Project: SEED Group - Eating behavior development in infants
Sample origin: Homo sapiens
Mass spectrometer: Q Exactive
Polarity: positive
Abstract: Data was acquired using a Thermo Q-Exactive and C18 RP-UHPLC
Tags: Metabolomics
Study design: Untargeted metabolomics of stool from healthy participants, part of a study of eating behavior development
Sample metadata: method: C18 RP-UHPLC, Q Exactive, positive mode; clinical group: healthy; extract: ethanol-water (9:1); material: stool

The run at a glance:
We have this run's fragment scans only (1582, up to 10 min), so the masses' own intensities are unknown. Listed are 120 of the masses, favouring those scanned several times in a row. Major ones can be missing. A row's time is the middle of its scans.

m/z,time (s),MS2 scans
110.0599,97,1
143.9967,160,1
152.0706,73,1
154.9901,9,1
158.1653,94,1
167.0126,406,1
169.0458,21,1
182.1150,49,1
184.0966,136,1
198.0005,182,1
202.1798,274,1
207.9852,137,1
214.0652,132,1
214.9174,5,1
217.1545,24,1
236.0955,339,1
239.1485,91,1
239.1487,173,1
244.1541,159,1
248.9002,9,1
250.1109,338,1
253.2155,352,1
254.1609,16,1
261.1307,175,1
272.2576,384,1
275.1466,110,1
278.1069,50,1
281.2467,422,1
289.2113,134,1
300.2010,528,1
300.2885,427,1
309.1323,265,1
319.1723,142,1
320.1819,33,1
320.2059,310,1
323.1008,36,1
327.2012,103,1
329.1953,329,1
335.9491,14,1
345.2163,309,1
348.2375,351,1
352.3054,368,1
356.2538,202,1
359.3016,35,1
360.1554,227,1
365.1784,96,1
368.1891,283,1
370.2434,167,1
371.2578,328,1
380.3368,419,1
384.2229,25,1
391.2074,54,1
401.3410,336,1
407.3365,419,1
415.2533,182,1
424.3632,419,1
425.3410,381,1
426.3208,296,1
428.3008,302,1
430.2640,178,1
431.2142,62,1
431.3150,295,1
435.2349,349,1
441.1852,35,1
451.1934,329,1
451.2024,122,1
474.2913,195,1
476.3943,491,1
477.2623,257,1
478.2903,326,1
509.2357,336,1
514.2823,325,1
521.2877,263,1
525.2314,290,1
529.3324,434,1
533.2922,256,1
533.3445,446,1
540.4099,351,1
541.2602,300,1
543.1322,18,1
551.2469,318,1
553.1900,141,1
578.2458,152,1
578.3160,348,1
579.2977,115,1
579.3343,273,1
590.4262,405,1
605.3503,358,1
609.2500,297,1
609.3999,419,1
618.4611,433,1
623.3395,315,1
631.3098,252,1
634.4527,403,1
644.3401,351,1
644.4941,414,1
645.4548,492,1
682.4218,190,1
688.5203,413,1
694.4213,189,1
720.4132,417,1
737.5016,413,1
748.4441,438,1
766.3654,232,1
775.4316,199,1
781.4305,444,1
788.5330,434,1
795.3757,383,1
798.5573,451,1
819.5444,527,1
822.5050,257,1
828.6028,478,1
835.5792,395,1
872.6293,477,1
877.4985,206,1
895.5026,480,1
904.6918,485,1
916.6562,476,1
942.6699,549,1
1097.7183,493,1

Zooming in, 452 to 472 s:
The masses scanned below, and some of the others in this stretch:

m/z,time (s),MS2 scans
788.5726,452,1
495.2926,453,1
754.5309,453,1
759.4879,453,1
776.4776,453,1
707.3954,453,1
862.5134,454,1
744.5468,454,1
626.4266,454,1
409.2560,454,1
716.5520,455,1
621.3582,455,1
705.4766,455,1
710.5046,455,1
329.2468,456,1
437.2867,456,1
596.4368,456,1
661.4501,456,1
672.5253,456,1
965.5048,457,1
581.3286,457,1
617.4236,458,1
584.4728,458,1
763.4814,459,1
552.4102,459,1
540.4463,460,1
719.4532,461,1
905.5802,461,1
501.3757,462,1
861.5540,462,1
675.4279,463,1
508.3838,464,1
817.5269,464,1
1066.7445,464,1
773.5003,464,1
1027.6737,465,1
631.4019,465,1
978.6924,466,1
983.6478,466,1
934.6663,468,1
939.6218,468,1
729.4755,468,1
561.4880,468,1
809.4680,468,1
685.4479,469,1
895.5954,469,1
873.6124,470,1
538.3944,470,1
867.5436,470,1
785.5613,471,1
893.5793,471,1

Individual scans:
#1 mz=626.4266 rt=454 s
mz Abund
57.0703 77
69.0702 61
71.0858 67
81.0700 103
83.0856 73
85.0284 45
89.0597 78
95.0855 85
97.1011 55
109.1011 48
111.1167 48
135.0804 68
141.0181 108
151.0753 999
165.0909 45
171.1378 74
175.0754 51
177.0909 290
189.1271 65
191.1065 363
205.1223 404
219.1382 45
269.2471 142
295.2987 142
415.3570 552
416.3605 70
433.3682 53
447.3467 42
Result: C34H60NO9+; most likely C34H56O9 as [M+NH4]+. No structure assigned. Estimated probability 0.94. Likely class: Prenol lipids.
Peak assignments:
447.3467 C28H47O4+
433.3682 C28H49O3+
415.3570 C28H47O2+
295.2987 C20H39O+
269.2471 C17H33O2+
219.1382 C14H19O2+
205.1223 C13H17O2+
191.1065 C12H15O2+
189.1271 C13H17O+
177.0909 C11H13O2+
175.0754 C11H11O2+
171.1378 C10H19O2+
165.0909 C10H13O2+
151.0753 C9H11O2+
141.0181 C6H5O4+
135.0804 C9H11O+
111.1167 C8H15+
109.1011 C8H13+
97.1011 C7H13+
95.0855 C7H11+
85.0284 C4H5O2+
83.0856 C6H11+
81.0700 C6H9+
71.0858 C5H11+
69.0702 C5H9+
57.0703 C4H9+

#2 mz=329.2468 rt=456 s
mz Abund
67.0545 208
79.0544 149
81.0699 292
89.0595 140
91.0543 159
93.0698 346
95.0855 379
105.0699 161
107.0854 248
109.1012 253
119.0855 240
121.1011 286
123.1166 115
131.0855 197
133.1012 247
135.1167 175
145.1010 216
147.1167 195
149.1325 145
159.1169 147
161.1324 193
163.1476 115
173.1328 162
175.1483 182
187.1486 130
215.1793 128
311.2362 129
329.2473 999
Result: Composition C22H33O2+; not identified further. Estimated probability 1.00. Likely class: Fatty Acyls.
Peak assignments:
329.2473 precursor
311.2362 C22H31O+ (loss of H2O)
215.1793 C16H23+
187.1486 C14H19+
175.1483 C13H19+
173.1328 C13H17+
163.1476 C12H19+
161.1324 C12H17+
159.1169 C12H15+
149.1325 C11H17+
147.1167 C11H15+
145.1010 C11H13+
135.1167 C10H15+
131.0855 C10H11+
123.1166 C9H15+
121.1011 C9H13+
119.0855 C9H11+
109.1012 C8H13+
107.0854 C8H11+
105.0699 C8H9+
95.0855 C7H11+
93.0698 C7H9+
91.0543 C7H7+
81.0699 C6H9+
79.0544 C6H7+
67.0545 C5H7+

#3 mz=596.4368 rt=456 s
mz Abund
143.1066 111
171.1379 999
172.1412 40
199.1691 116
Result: Tentatively CCCCCCCC(=O)OCCOCCOCCOCCOCCOCCOCCOC(=O)CCCCCCC (C30H58O10, [M+NH4]+). Estimated probability 0.53.
Peak assignments:
199.1691 C12H23O2+
171.1379 C10H19O2+
143.1066 C8H15O2+
Possible structures for C30H58O10 [M+NH4]+ (probability):
CCCCCCCC(=O)OCCOCCOCCOCCOCCOCCOCCOC(=O)CCCCCCC 0.53
CCCCCCCCCC(=O)OCCOCCOCCOCCOCCOCCOCCOC(=O)CCCCC 0.22
CCCCCCCC(=O)OCCOCCOCCOCCOCCOCCOCCOC(=O)C(CC)CCCC 0.04
other 0.21

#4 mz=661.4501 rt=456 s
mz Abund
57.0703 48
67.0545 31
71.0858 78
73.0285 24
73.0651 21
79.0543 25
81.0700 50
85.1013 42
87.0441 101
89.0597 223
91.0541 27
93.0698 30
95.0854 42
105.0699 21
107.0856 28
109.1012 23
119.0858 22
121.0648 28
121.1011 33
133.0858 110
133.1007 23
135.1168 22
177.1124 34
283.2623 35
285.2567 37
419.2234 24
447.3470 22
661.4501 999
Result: C33H66NaO11+; most likely C33H66O11 as [M+Na]+. No structure assigned. Another ion of the same compound would help confirm this. Estimated probability 0.71.
Peak assignments:
661.4501 precursor
419.2234 C18H36NaO9+
283.2623 C18H35O2+
177.1124 C8H17O4+
135.1168 C10H15+
121.1011 C9H13+
121.0648 C8H9O+
119.0858 C9H11+
109.1012 C8H13+
107.0856 C8H11+
105.0699 C8H9+
95.0854 C7H11+
93.0698 C7H9+
91.0541 C7H7+
89.0597 C4H9O2+
87.0441 C4H7O2+
85.1013 C6H13+
81.0700 C6H9+
79.0543 C6H7+
73.0651 C4H9O+
73.0285 C3H5O2+
71.0858 C5H11+
67.0545 C5H7+
57.0703 C4H9+

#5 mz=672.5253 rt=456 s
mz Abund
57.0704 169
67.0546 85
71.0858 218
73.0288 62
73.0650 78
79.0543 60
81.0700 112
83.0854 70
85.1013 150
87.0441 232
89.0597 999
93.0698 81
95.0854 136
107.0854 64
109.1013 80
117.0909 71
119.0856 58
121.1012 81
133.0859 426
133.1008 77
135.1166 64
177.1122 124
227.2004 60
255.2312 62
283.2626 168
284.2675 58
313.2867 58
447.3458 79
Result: C34H74NO11+; most likely C34H70O11 as [M+NH4]+. No structure assigned. Estimated probability 0.74. Likely class: Organooxygen compounds.
Peak assignments:
283.2626 C18H35O2+
255.2312 C16H31O2+
227.2004 C14H27O2+
177.1122 C8H17O4+
135.1166 C10H15+
121.1012 C9H13+
119.0856 C9H11+
117.0909 C6H13O2+
109.1013 C8H13+
107.0854 C8H11+
95.0854 C7H11+
93.0698 C7H9+
89.0597 C4H9O2+
87.0441 C4H7O2+
85.1013 C6H13+
83.0854 C6H11+
81.0700 C6H9+
79.0543 C6H7+
73.0650 C4H9O+
73.0288 C3H5O2+
71.0858 C5H11+
67.0546 C5H7+
57.0704 C4H9+
Possible structures for C34H70O11 [M+NH4]+ (probability):
CCCCCCCCCCCCCCOCCOCCOCCOCCOCCOCCOCCOCCOCCOCCO 0.39
CCCCCCCCOCCOCCOCCOCCOCCOCCOCCOCCOCCOCCOCCCCCC 0.20
CCCCCCCOCCOCCOCCOCCOCCOCCOCCOCCOCCOCCOCCCCCCC 0.05
other 0.36

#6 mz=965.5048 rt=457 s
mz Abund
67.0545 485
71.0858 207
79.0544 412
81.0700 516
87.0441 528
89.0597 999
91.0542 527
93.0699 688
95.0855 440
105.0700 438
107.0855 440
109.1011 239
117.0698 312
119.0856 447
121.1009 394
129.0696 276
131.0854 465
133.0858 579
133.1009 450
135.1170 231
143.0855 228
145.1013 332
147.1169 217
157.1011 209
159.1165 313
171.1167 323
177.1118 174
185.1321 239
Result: Low-mass fragments fit 171.1167 C13H15+, 159.1165 C12H15+, 157.1011 C12H13+, 147.1169 C11H15+, 145.1013 C11H13+, 143.0855 C11H11+, 135.1170 C10H15+, 131.0854 C10H11+, 129.0696 C10H9+, 121.1009 C9H13+, 119.0856 C9H11+, 117.0698 C9H9+, 109.1011 C8H13+, 107.0855 C8H11+, 105.0700 C8H9+, 95.0855 C7H11+, 93.0699 C7H9+, 91.0542 C7H7+, 89.0597 C4H9O2+, 87.0441 C4H7O2+, 81.0700 C6H9+, 79.0544 C6H7+, 71.0858 C5H11+, 67.0545 C5H7+.

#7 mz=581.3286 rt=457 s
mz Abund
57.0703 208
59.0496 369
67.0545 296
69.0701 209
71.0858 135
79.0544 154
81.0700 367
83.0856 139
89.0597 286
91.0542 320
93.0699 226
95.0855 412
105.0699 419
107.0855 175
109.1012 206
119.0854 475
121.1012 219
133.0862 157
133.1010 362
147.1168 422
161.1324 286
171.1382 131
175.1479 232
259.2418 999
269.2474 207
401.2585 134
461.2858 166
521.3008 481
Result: Low-mass fragments fit 171.1382 C10H19O2+, 161.1324 C12H17+, 147.1168 C11H15+, 121.1012 C9H13+, 119.0854 C9H11+, 109.1012 C8H13+, 107.0855 C8H11+, 105.0699 C8H9+, 95.0855 C7H11+, 93.0699 C7H9+, 91.0542 C7H7+, 89.0597 C4H9O2+, 83.0856 C6H11+, 81.0700 C6H9+, 79.0544 C6H7+, 71.0858 C5H11+, 69.0701 C5H9+, 67.0545 C5H7+, 59.0496 C3H7O+, 57.0703 C4H9+.

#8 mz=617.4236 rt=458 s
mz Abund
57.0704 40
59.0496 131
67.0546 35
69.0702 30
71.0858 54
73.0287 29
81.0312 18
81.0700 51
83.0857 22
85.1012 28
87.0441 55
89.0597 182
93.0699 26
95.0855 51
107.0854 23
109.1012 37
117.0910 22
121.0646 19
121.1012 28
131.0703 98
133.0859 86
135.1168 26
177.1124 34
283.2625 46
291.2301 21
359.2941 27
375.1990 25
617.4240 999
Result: C31H62NaO10+; most likely C31H62O10 as [M+Na]+. No structure assigned. Another ion of the same compound would help confirm this. Estimated probability 0.87.
Peak assignments:
617.4240 precursor
375.1990 C16H32NaO8+
283.2625 C18H35O2+
177.1124 C8H17O4+
135.1168 C10H15+
131.0703 C6H11O3+
121.1012 C9H13+
121.0646 C8H9O+
117.0910 C6H13O2+
109.1012 C8H13+
107.0854 C8H11+
95.0855 C7H11+
93.0699 C7H9+
89.0597 C4H9O2+
87.0441 C4H7O2+
85.1012 C6H13+
83.0857 C6H11+
81.0700 C6H9+
81.0312 C3H6NaO+
73.0287 C3H5O2+
71.0858 C5H11+
69.0702 C5H9+
67.0546 C5H7+
59.0496 C3H7O+
57.0704 C4H9+

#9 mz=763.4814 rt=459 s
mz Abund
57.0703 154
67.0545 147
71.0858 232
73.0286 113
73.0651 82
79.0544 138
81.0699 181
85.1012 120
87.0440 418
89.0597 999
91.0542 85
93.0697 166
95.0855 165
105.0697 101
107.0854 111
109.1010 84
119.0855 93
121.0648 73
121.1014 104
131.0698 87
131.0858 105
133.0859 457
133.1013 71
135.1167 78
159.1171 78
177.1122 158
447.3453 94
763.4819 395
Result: Low-mass fragments fit 159.1171 C12H15+, 135.1167 C10H15+, 131.0858 C10H11+, 121.1014 C9H13+, 119.0855 C9H11+, 109.1010 C8H13+, 107.0854 C8H11+, 105.0697 C8H9+, 95.0855 C7H11+, 93.0697 C7H9+, 91.0542 C7H7+, 89.0597 C4H9O2+, 87.0440 C4H7O2+, 85.1012 C6H13+, 81.0699 C6H9+, 79.0544 C6H7+, 73.0651 C4H9O+, 73.0286 C3H5O2+, 71.0858 C5H11+, 67.0545 C5H7+, 57.0703 C4H9+.

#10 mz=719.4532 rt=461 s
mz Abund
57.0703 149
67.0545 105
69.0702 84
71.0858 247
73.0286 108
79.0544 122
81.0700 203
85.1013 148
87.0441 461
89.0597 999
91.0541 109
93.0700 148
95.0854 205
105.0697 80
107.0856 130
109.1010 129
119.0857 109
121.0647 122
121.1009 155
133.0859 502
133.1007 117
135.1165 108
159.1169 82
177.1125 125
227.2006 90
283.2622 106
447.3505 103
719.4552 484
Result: Low-mass fragments fit 159.1169 C12H15+, 135.1165 C10H15+, 121.1009 C9H13+, 119.0857 C9H11+, 109.1010 C8H13+, 107.0856 C8H11+, 105.0697 C8H9+, 95.0854 C7H11+, 93.0700 C7H9+, 91.0541 C7H7+, 89.0597 C4H9O2+, 87.0441 C4H7O2+, 85.1013 C6H13+, 81.0700 C6H9+, 79.0544 C6H7+, 73.0286 C3H5O2+, 71.0858 C5H11+, 69.0702 C5H9+, 67.0545 C5H7+, 57.0703 C4H9+.

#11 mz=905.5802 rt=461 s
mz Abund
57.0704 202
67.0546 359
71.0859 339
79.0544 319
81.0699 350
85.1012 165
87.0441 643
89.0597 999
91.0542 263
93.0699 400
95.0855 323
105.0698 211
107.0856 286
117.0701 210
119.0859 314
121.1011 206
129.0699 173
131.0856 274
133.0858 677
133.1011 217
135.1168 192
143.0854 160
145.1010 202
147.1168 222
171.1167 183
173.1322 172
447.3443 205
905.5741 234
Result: Best ion formula, uncertain: C45H86NaO16+. Another ion of the same compound would help confirm this. Estimated probability 0.55.
Peak assignments:
905.5741 precursor
173.1322 C13H17+
171.1167 C13H15+
147.1168 C11H15+
145.1010 C11H13+
143.0854 C11H11+
135.1168 C10H15+
131.0856 C10H11+
129.0699 C10H9+
121.1011 C9H13+
119.0859 C9H11+
117.0701 C9H9+
107.0856 C8H11+
105.0698 C8H9+
95.0855 C7H11+
93.0699 C7H9+
91.0542 C7H7+
89.0597 C4H9O2+
87.0441 C4H7O2+
85.1012 C6H13+
81.0699 C6H9+
79.0544 C6H7+
71.0859 C5H11+
67.0546 C5H7+
57.0704 C4H9+

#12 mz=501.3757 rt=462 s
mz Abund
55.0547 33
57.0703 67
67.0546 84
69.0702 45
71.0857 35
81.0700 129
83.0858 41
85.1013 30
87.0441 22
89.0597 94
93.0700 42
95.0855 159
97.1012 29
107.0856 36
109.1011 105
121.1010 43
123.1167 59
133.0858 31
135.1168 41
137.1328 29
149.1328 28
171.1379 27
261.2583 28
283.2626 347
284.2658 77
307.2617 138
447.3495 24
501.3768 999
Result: [M+Na]+ of C26H54O7; a weak lead is 3,6,9,12,15,18-Hexaoxadotriacontan-1-ol, CCCCCCCCCCCCCCOCCOCCOCCOCCOCCOCCO or something close to it. Estimated probability 0.57. Likely class: Organooxygen compounds. Another ion of the same compound would help confirm this.
Peak assignments:
501.3768 precursor
307.2617 C18H36NaO2+
283.2626 C18H35O2+
261.2583 C19H33+
171.1379 C10H19O2+
149.1328 C11H17+
137.1328 C10H17+
135.1168 C10H15+
123.1167 C9H15+
121.1010 C9H13+
109.1011 C8H13+
107.0856 C8H11+
97.1012 C7H13+
95.0855 C7H11+
93.0700 C7H9+
87.0441 C4H7O2+
85.1013 C6H13+
83.0858 C6H11+
81.0700 C6H9+
71.0857 C5H11+
69.0702 C5H9+
67.0546 C5H7+
57.0703 C4H9+
55.0547 C4H7+

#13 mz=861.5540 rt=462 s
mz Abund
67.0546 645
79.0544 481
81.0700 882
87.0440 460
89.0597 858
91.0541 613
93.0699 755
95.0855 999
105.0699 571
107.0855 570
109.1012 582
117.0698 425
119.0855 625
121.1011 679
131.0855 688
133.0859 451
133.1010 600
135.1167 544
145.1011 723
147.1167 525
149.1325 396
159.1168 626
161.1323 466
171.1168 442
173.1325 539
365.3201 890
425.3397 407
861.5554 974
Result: Best ion formula, uncertain: C43H82NaO15+. Another ion of the same compound would help confirm this. Estimated probability 0.73.
Peak assignments:
861.5554 precursor
365.3201 C27H41+
173.1325 C13H17+
171.1168 C13H15+
161.1323 C12H17+
159.1168 C12H15+
149.1325 C11H17+
147.1167 C11H15+
145.1011 C11H13+
135.1167 C10H15+
131.0855 C10H11+
121.1011 C9H13+
119.0855 C9H11+
117.0698 C9H9+
109.1012 C8H13+
107.0855 C8H11+
105.0699 C8H9+
95.0855 C7H11+
93.0699 C7H9+
91.0541 C7H7+
89.0597 C4H9O2+
87.0440 C4H7O2+
81.0700 C6H9+
79.0544 C6H7+
67.0546 C5H7+

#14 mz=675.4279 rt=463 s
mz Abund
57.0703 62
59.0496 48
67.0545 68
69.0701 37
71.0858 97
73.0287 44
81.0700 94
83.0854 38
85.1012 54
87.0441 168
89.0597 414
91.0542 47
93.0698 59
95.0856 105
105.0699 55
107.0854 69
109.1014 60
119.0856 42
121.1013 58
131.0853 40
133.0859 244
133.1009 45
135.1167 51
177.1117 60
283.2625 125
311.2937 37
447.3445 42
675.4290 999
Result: Low-mass fragments fit 135.1167 C10H15+, 131.0853 C10H11+, 121.1013 C9H13+, 119.0856 C9H11+, 109.1014 C8H13+, 107.0854 C8H11+, 105.0699 C8H9+, 95.0856 C7H11+, 93.0698 C7H9+, 91.0542 C7H7+, 89.0597 C4H9O2+, 87.0441 C4H7O2+, 85.1012 C6H13+, 83.0854 C6H11+, 81.0700 C6H9+, 73.0287 C3H5O2+, 71.0858 C5H11+, 69.0701 C5H9+, 67.0545 C5H7+, 59.0496 C3H7O+, 57.0703 C4H9+. Candidate ion formulas, none certain: C35H63O12+, score 0.17.

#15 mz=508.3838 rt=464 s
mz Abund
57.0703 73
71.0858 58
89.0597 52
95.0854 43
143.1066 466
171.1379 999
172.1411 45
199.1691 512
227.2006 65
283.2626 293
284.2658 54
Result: C26H54NO8+; most likely C26H50O8 as [M+NH4]+. No structure assigned. Estimated probability 0.97.
Peak assignments:
283.2626 C18H35O2+
227.2006 C14H27O2+
199.1691 C12H23O2+
171.1379 C10H19O2+
143.1066 C8H15O2+
95.0854 C7H11+
89.0597 C4H9O2+
71.0858 C5H11+
57.0703 C4H9+
Possible structures for C26H50O8 [M+NH4]+ (probability):
CCCCCCCCCC(=O)OCCOCCOCCOCCOCCOC(=O)CCCCC 0.27
CCCCCCCCCCCCCCCC(=O)OCCOCCOCCOCCOCC(=O)O 0.19
CCCCCCCC(=O)OCCOCCOCCOCCOCCOC(=O)CCCCCCC 0.06
other 0.48

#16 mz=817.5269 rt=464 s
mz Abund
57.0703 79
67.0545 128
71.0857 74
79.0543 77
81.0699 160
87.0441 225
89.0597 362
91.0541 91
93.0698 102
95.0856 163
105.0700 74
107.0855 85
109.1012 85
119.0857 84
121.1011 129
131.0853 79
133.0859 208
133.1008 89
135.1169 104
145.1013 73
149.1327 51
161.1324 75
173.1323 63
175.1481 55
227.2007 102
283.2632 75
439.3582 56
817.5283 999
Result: C41H78NaO14+; most likely C41H78O14 as [M+Na]+. No structure assigned. Another ion of the same compound would help confirm this. Estimated probability 0.84.
Peak assignments:
817.5283 precursor
439.3582 C30H47O2+
283.2632 C18H35O2+
227.2007 C14H27O2+
175.1481 C13H19+
173.1323 C13H17+
161.1324 C12H17+
149.1327 C11H17+
145.1013 C11H13+
135.1169 C10H15+
131.0853 C10H11+
121.1011 C9H13+
119.0857 C9H11+
109.1012 C8H13+
107.0855 C8H11+
105.0700 C8H9+
95.0856 C7H11+
93.0698 C7H9+
91.0541 C7H7+
89.0597 C4H9O2+
87.0441 C4H7O2+
81.0699 C6H9+
79.0543 C6H7+
71.0857 C5H11+
67.0545 C5H7+
57.0703 C4H9+

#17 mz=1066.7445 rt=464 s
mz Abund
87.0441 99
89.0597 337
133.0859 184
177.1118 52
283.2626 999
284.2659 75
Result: C52H108NO20+; most likely C52H104O20 as [M+NH4]+. No structure assigned. Estimated probability 0.82.
Peak assignments:
283.2626 C18H35O2+
177.1118 C8H17O4+
89.0597 C4H9O2+
87.0441 C4H7O2+
Possible structures for C52H104O20 [M+NH4]+ (probability):
CCCCCCCCCCCCCCCC(=O)OCCOCCOCCOCCOCCOCCOCCOCCOCCOCCOCCOCCOCCOCCOCCOCCOCCOCCO (in silico) 0.20
other 0.80

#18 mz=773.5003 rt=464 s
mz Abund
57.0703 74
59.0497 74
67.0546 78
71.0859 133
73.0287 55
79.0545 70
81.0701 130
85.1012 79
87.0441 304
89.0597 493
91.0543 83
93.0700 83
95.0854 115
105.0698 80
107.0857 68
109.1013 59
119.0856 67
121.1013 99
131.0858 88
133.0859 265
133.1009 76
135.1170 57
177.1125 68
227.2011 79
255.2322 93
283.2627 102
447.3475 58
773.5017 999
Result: Best ion formula, uncertain: C39H74NaO13+. Another ion of the same compound would help confirm this. Estimated probability 0.64.
Peak assignments:
773.5017 precursor
283.2627 C18H35O2+
255.2322 C16H31O2+
227.2011 C14H27O2+
177.1125 C8H17O4+
135.1170 C10H15+
131.0858 C10H11+
121.1013 C9H13+
119.0856 C9H11+
109.1013 C8H13+
107.0857 C8H11+
105.0698 C8H9+
95.0854 C7H11+
93.0700 C7H9+
91.0543 C7H7+
89.0597 C4H9O2+
87.0441 C4H7O2+
85.1012 C6H13+
81.0701 C6H9+
79.0545 C6H7+
73.0287 C3H5O2+
71.0859 C5H11+
67.0546 C5H7+
59.0497 C3H7O+
57.0703 C4H9+

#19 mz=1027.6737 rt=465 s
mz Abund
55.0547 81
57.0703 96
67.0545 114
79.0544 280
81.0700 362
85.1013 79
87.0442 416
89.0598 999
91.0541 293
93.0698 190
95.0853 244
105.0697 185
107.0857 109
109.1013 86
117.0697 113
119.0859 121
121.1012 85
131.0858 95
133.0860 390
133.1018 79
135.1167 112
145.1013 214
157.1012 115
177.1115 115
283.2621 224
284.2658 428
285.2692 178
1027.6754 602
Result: C50H100NaO19+; most likely C50H100O19 as [M+Na]+. No structure assigned. Another ion of the same compound would help confirm this. Estimated probability 0.82.
Peak assignments:
1027.6754 precursor
283.2621 C18H35O2+
177.1115 C8H17O4+
157.1012 C12H13+
145.1013 C11H13+
135.1167 C10H15+
131.0858 C10H11+
121.1012 C9H13+
119.0859 C9H11+
117.0697 C9H9+
109.1013 C8H13+
107.0857 C8H11+
105.0697 C8H9+
95.0853 C7H11+
93.0698 C7H9+
91.0541 C7H7+
89.0598 C4H9O2+
87.0442 C4H7O2+
85.1013 C6H13+
81.0700 C6H9+
79.0544 C6H7+
67.0545 C5H7+
57.0703 C4H9+
55.0547 C4H7+

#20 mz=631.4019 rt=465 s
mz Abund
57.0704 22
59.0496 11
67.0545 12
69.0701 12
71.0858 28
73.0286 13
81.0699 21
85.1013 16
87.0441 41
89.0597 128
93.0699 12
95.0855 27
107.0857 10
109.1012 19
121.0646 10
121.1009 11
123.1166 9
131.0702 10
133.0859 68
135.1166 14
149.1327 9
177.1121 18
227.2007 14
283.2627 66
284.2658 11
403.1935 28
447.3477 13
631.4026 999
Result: Low-mass fragments fit 149.1327 C11H17+, 135.1166 C10H15+, 123.1166 C9H15+, 121.1009 C9H13+, 109.1012 C8H13+, 107.0857 C8H11+, 95.0855 C7H11+, 93.0699 C7H9+, 89.0597 C4H9O2+, 87.0441 C4H7O2+, 85.1013 C6H13+, 81.0699 C6H9+, 73.0286 C3H5O2+, 71.0858 C5H11+, 69.0701 C5H9+, 67.0545 C5H7+, 59.0496 C3H7O+, 57.0704 C4H9+. Candidate ion formulas, none certain: C33H59O11+, score 0.14.

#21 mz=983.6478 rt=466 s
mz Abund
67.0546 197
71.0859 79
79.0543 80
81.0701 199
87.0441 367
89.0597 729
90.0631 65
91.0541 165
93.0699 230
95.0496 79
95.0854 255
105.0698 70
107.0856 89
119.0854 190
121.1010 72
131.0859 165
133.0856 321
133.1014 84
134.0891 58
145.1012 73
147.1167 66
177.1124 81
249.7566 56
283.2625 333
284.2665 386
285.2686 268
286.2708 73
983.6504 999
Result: Best ion formula, uncertain: C48H96NaO18+. Another ion of the same compound would help confirm this. Estimated probability 0.69.
Peak assignments:
983.6504 precursor
283.2625 C18H35O2+
177.1124 C8H17O4+
147.1167 C11H15+
145.1012 C11H13+
131.0859 C10H11+
121.1010 C9H13+
119.0854 C9H11+
107.0856 C8H11+
105.0698 C8H9+
95.0854 C7H11+
95.0496 C6H7O+
93.0699 C7H9+
91.0541 C7H7+
89.0597 C4H9O2+
87.0441 C4H7O2+
81.0701 C6H9+
79.0543 C6H7+
71.0859 C5H11+
67.0546 C5H7+

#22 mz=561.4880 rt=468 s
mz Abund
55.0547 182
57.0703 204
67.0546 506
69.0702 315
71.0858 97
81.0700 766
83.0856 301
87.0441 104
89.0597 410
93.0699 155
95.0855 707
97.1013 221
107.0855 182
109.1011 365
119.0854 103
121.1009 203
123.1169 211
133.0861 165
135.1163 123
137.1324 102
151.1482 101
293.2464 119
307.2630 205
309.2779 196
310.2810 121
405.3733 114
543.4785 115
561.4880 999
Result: Best ion formula, uncertain: C36H65O4+. Estimated probability 0.56.
Peak assignments:
561.4880 precursor
543.4785 C36H63O3+ (loss of H2O)
405.3733 C27H49O2+
309.2779 C20H37O2+
307.2630 C20H35O2+
293.2464 C19H33O2+
151.1482 C11H19+
137.1324 C10H17+
135.1163 C10H15+
123.1169 C9H15+
121.1009 C9H13+
119.0854 C9H11+
109.1011 C8H13+
107.0855 C8H11+
97.1013 C7H13+
95.0855 C7H11+
93.0699 C7H9+
87.0441 C4H7O2+
83.0856 C6H11+
81.0700 C6H9+
71.0858 C5H11+
69.0702 C5H9+
67.0546 C5H7+
57.0703 C4H9+
55.0547 C4H7+

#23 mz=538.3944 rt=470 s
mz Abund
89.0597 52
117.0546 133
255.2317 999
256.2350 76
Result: Candidate ion formulas, none certain: C27H56NO9+, score 0.75. The first would be C27H52O9 as [M+NH4]+. If C27H56NO9+: fragments: 255.2317 C16H31O2+, 117.0546 C5H9O3+, 89.0597 C4H9O2+.

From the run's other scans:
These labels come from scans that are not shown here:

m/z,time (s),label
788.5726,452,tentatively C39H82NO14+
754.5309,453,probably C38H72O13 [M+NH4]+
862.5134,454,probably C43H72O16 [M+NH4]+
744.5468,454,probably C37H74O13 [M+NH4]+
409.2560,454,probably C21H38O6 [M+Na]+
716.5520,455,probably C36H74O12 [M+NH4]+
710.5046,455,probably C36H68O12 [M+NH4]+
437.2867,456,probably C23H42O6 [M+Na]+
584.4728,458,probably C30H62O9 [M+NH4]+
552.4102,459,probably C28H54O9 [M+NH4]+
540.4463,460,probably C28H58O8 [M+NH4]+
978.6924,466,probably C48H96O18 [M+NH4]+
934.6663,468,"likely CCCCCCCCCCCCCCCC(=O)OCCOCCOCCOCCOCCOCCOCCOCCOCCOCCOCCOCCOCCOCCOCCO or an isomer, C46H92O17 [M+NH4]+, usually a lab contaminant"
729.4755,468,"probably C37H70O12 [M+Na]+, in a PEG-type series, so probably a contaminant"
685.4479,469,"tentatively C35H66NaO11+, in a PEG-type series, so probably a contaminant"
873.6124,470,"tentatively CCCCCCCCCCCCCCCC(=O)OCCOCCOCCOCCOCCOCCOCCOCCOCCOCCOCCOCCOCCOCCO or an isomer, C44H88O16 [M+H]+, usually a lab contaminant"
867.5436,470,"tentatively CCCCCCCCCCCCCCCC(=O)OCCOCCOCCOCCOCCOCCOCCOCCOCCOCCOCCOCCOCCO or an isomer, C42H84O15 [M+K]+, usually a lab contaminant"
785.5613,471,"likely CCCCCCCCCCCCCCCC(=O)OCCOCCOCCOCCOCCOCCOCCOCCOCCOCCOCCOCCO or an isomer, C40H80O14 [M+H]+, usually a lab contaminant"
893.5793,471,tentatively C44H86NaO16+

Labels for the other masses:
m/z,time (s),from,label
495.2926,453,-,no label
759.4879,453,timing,probably [M+Na]+ of the molecule that gives 754.5309 (C38H72O13)
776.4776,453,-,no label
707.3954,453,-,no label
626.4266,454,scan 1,probably C34H56O9 [M+NH4]+
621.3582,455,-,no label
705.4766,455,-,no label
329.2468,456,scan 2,C22H33O2+
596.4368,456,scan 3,"tentatively CCCCCCCC(=O)OCCOCCOCCOCCOCCOCCOCCOC(=O)CCCCCCC, C30H58O10 [M+NH4]+, usually a lab contaminant"
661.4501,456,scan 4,probably C33H66O11 [M+Na]+
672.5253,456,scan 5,probably C34H70O11 [M+NH4]+
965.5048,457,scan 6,no label
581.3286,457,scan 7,no label
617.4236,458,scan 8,probably C31H62O10 [M+Na]+
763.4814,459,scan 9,no label
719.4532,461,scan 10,no label
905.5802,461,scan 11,"tentatively C45H86NaO16+, in a PEG-type series, so probably a contaminant"
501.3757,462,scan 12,"tentatively 3,6,9,12,15,18-Hexaoxadotriacontan-1-ol or an isomer, C26H54O7 [M+Na]+, usually a lab contaminant"
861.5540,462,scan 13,"tentatively C43H82NaO15+, in a PEG-type series, so probably a contaminant"
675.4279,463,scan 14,no label
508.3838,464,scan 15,probably C26H50O8 [M+NH4]+
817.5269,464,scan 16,"probably C41H78O14 [M+Na]+, in a PEG-type series, so probably a contaminant"
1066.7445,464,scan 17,probably C52H104O20 [M+NH4]+
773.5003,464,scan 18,"tentatively C39H74NaO13+, in a PEG-type series, so probably a contaminant"
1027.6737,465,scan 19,probably C50H100O19 [M+Na]+
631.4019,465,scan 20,no label
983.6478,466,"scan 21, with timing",probably [M+Na]+ of the molecule that gives 978.6924 (C48H96O18)
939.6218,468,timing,"probably [M+Na]+ of the molecule that gives 934.6663 (C46H92O17), usually a lab contaminant"
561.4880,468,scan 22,tentatively C36H65O4+
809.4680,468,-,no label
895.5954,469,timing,"probably [M+Na]+ of the molecule that gives 873.6124 (C44H88O16), usually a lab contaminant"
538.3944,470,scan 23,no label

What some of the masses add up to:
- At 453 s, 2 masses probably come from one molecule, C38H72O13: 754.5309 [M+NH4]+ and 759.4879 [M+Na]+.
- At 466 s, 2 masses probably come from one molecule, C48H96O18: 978.6924 [M+NH4]+ and 983.6478 [M+Na]+.
- At 468 s, 2 masses probably come from one molecule, likely CCCCCCCCCCCCCCCC(=O)OCCOCCOCCOCCOCCOCCOCCOCCOCCOCCOCCOCCOCCOCCOCCO or an isomer (C46H92O17), usually a lab contaminant: 934.6663 [M+NH4]+ and 939.6218 [M+Na]+.
- At 470 s, 2 masses probably come from one molecule, tentatively CCCCCCCCCCCCCCCC(=O)OCCOCCOCCOCCOCCOCCOCCOCCOCCOCCOCCOCCOCCOCCO or an isomer (C44H88O16), usually a lab contaminant: 873.6124 [M+H]+ and 895.5954 [M+Na]+.